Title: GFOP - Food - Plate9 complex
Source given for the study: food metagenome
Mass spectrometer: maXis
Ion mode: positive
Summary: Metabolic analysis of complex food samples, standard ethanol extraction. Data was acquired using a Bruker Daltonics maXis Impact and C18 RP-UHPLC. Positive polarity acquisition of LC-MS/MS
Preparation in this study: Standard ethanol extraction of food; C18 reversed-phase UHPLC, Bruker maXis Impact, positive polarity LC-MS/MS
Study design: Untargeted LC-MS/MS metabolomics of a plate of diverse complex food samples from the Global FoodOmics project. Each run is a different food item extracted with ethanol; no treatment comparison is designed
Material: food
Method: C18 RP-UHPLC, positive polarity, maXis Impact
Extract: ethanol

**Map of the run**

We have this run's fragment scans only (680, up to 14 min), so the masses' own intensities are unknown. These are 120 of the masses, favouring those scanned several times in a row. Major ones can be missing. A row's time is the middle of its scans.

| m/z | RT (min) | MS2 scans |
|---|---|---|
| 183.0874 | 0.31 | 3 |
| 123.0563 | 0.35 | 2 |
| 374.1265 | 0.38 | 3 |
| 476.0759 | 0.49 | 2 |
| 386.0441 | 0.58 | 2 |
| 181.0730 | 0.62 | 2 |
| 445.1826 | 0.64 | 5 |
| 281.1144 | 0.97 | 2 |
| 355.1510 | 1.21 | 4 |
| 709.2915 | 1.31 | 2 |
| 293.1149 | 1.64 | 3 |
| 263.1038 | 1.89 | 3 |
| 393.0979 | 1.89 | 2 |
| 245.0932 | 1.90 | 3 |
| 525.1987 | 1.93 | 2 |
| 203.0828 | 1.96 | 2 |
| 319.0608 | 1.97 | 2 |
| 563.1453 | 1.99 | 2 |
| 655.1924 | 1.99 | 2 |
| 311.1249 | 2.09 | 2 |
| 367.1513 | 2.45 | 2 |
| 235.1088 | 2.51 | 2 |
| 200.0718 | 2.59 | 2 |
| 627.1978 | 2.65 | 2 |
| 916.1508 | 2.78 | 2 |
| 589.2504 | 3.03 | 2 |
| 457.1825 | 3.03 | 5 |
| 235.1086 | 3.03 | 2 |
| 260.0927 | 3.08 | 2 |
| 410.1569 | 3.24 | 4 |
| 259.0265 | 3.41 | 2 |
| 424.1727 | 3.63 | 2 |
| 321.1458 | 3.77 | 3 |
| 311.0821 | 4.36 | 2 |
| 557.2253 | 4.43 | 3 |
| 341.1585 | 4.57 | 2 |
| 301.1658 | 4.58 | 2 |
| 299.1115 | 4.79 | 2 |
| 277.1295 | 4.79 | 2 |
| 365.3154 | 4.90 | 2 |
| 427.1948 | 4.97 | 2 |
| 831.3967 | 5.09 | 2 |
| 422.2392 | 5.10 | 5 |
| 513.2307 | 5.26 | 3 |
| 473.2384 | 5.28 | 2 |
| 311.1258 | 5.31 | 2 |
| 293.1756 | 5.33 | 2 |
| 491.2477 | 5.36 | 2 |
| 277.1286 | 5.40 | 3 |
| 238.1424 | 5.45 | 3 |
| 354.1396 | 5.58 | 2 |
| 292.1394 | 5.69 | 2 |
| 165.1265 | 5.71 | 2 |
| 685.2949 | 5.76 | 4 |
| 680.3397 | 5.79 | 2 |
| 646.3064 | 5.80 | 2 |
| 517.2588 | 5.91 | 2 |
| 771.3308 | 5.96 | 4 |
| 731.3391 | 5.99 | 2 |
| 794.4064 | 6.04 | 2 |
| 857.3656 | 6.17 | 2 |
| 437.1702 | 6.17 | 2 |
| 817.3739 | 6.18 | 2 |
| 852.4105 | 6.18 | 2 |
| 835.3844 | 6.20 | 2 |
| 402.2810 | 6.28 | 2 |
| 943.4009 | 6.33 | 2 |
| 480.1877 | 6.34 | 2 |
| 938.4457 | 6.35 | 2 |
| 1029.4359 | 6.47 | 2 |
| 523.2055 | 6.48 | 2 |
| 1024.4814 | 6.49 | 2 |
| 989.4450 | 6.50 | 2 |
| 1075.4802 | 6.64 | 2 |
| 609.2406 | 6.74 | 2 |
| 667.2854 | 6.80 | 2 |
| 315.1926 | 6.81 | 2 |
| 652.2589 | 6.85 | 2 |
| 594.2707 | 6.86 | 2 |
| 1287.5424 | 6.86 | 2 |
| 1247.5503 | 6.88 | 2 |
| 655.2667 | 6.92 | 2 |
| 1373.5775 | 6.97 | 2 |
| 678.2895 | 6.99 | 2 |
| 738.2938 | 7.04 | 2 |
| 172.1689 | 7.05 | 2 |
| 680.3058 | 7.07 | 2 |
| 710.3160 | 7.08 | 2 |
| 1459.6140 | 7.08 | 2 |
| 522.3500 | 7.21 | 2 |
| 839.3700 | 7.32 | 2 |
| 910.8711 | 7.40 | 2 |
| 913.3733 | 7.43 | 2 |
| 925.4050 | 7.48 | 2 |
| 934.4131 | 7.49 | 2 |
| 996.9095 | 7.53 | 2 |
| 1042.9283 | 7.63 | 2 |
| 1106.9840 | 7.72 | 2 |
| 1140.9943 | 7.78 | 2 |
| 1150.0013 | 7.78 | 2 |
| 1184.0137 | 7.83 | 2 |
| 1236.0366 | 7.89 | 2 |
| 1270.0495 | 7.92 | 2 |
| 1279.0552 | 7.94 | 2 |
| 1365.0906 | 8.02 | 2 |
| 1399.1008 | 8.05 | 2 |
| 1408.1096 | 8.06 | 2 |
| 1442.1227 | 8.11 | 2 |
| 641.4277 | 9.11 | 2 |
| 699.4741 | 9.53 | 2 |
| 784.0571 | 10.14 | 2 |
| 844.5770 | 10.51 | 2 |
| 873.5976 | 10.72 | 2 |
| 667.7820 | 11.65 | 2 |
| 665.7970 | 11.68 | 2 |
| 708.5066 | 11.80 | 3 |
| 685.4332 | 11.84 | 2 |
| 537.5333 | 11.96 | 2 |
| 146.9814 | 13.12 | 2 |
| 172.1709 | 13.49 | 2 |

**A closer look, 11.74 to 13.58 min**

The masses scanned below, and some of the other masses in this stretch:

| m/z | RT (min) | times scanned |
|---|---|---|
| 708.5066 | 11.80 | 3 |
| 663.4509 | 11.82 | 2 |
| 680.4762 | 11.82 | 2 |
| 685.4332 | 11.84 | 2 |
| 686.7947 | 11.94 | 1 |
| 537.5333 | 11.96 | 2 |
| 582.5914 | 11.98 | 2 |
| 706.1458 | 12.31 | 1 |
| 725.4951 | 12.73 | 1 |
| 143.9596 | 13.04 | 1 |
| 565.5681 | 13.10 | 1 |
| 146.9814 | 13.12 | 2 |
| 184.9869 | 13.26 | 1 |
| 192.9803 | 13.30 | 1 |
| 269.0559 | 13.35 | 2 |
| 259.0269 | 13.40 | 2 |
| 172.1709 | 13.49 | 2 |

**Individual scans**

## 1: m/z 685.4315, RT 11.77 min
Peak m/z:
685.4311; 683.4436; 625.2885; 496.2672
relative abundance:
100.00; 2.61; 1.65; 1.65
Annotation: Tentative composition C42H63NaO4P+. Another ion of the same compound would help confirm this.

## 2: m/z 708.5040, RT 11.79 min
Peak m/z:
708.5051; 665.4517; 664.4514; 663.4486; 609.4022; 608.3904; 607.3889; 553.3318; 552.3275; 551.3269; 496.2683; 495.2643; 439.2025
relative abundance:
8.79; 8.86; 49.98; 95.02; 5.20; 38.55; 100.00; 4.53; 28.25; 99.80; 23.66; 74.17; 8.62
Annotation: Losses from the precursor: C2H7N to 663.4486. Candidate ion formulas, none certain: C40H70NO9+, score 0.14.

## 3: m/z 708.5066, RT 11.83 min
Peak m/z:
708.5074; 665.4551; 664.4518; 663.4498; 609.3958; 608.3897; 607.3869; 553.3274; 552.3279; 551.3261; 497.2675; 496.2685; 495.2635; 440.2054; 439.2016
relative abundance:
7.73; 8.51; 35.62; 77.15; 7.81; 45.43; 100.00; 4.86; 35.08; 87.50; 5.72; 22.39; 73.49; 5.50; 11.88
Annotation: Losses from the precursor: C2H7N to 663.4498. Candidate ion formulas, none certain: C40H70NO9+, score 0.16.

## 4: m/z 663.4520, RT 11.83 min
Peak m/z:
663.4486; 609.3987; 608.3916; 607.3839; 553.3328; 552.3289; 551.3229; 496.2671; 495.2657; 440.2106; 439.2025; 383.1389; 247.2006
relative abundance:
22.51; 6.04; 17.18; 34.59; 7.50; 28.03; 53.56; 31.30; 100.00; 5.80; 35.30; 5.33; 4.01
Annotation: Tentative composition C42H64O4P+. Another ion of the same compound would help confirm this. Some main peaks are unassigned, so the spectrum may be mixed.

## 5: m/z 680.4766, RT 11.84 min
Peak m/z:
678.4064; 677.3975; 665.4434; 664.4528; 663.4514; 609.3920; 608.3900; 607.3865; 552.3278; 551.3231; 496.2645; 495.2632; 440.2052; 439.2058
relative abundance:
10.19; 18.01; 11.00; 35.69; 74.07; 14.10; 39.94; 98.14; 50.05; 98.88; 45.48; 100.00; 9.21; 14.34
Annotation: Tentative composition C42H67NO4P+.
Peaks:
- 663.4514 C42H64O4P+
- 552.3278 C33H47NO4P+
- 495.2632 C30H40O4P+
- 440.2052 C25H31NO4P+
- 439.2058 C26H32O4P+

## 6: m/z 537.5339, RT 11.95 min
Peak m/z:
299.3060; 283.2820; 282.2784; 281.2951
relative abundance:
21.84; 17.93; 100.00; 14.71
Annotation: [M+H]+ of C34H68N2O2; a weak lead is N-[2-(hexadecanoylamino)ethyl]hexadecanamide, CCCCCCCCCCCCCCCC(=O)NCCNC(=O)CCCCCCCCCCCCCCC or something close to it.
Peaks:
- 299.3060 C18H39N2O+
- 282.2784 C18H36NO+
- 281.2951 C18H37N2+

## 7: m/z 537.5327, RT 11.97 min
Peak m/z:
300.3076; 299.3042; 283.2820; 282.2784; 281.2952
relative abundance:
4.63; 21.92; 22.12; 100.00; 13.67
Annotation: [M+H]+ of C34H68N2O2; a weak lead is N-[2-(hexadecanoylamino)ethyl]hexadecanamide, CCCCCCCCCCCCCCCC(=O)NCCNC(=O)CCCCCCCCCCCCCCC or something close to it.
Peaks:
- 299.3042 C18H39N2O+
- 282.2784 C18H36NO+
- 281.2952 C18H37N2+

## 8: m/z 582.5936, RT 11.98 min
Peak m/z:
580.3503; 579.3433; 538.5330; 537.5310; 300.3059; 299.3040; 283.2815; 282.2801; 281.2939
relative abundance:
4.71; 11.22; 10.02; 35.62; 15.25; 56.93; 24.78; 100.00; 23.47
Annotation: Likely N-[2-(hexadecanoylamino)ethyl]octadecanamide, CCCCCCCCCCCCCCCCCC(=O)NCCNC(=O)CCCCCCCCCCCCCCC or a close isomer (C36H72N2O2, [M+NH4]+).
Peaks:
- 299.3040 C18H39N2O+
- 282.2801 C18H36NO+
- 281.2939 C18H37N2+

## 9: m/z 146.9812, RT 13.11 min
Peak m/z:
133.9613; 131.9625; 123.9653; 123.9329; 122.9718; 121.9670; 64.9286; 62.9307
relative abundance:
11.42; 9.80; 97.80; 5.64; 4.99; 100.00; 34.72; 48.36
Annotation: Likely inorganic or metal-containing ion.

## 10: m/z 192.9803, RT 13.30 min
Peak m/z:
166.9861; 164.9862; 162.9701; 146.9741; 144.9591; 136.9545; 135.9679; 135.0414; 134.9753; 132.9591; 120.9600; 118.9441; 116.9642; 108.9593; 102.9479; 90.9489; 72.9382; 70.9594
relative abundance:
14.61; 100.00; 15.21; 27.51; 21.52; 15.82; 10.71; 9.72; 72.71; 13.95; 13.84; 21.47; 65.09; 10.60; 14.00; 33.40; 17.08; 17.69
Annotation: Likely inorganic or metal-containing ion.

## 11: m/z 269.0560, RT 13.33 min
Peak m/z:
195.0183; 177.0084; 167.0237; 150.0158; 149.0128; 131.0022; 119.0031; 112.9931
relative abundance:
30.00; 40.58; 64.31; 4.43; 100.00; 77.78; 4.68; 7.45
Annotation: Likely metal adduct ion.

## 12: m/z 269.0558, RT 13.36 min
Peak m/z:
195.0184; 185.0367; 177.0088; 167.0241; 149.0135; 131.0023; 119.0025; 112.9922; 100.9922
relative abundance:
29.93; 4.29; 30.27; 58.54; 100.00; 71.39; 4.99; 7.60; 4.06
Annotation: Likely metal adduct ion.

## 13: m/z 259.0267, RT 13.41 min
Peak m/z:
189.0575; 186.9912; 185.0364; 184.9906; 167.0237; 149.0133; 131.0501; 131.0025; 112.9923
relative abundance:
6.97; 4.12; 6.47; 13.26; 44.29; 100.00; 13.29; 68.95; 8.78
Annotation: Likely metal adduct ion.

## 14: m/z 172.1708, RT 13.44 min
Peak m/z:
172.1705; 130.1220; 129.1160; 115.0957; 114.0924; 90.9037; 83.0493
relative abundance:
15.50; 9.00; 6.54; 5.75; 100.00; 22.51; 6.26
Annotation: Ion C10H22NO+, likely [M+H]+ of C10H21NO; structure open.
Peaks:
- 172.1705 precursor
- 130.1220 C7H16NO+
- 114.0924 C6H12NO+
- 83.0493 C5H7O+
Structure candidates for C10H21NO [M+H]+, most likely first:
- WS-23, CNC(=O)C(C)(C(C)C)C(C)C: 26%
- something else: 74%

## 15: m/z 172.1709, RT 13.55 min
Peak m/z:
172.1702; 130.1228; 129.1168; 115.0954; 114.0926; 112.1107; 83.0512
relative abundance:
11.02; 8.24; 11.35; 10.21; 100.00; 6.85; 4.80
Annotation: Ion C10H22NO+, likely [M+H]+ of C10H21NO; structure open.
Peaks:
- 172.1702 precursor
- 130.1228 C7H16NO+
- 114.0926 C6H12NO+
- 83.0512 C5H7O+
Structure candidates for C10H21NO [M+H]+, most likely first:
- WS-23, CNC(=O)C(C)(C(C)C)C(C)C: 26%
- something else: 74%

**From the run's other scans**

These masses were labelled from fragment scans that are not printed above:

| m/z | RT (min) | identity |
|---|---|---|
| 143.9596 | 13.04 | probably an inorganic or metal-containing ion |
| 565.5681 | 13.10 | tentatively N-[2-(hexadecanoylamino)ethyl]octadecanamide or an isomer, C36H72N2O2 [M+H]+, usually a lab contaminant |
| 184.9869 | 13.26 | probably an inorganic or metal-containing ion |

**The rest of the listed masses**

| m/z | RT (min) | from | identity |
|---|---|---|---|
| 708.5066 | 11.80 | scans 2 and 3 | unlabelled |
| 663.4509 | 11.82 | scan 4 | tentatively C42H64O4P+ (the spectrum may be mixed) |
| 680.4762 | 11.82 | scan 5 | tentatively C42H67NO4P+ |
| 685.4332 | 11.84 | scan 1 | tentatively C42H63NaO4P+ |
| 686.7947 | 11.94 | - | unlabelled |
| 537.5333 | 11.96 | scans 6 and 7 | tentatively N-[2-(hexadecanoylamino)ethyl]hexadecanamide or an isomer, C34H68N2O2 [M+H]+, usually a lab contaminant |
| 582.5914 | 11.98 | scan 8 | likely N-[2-(hexadecanoylamino)ethyl]octadecanamide or an isomer, C36H72N2O2 [M+NH4]+, usually a lab contaminant |
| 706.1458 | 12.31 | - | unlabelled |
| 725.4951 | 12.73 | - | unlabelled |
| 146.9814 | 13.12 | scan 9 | probably an inorganic or metal-containing ion |
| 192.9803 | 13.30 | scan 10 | probably an inorganic or metal-containing ion |
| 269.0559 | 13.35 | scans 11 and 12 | probably a metal adduct ion |
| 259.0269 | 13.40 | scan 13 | probably a metal adduct ion |
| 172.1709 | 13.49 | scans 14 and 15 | probably C10H21NO [M+H]+ |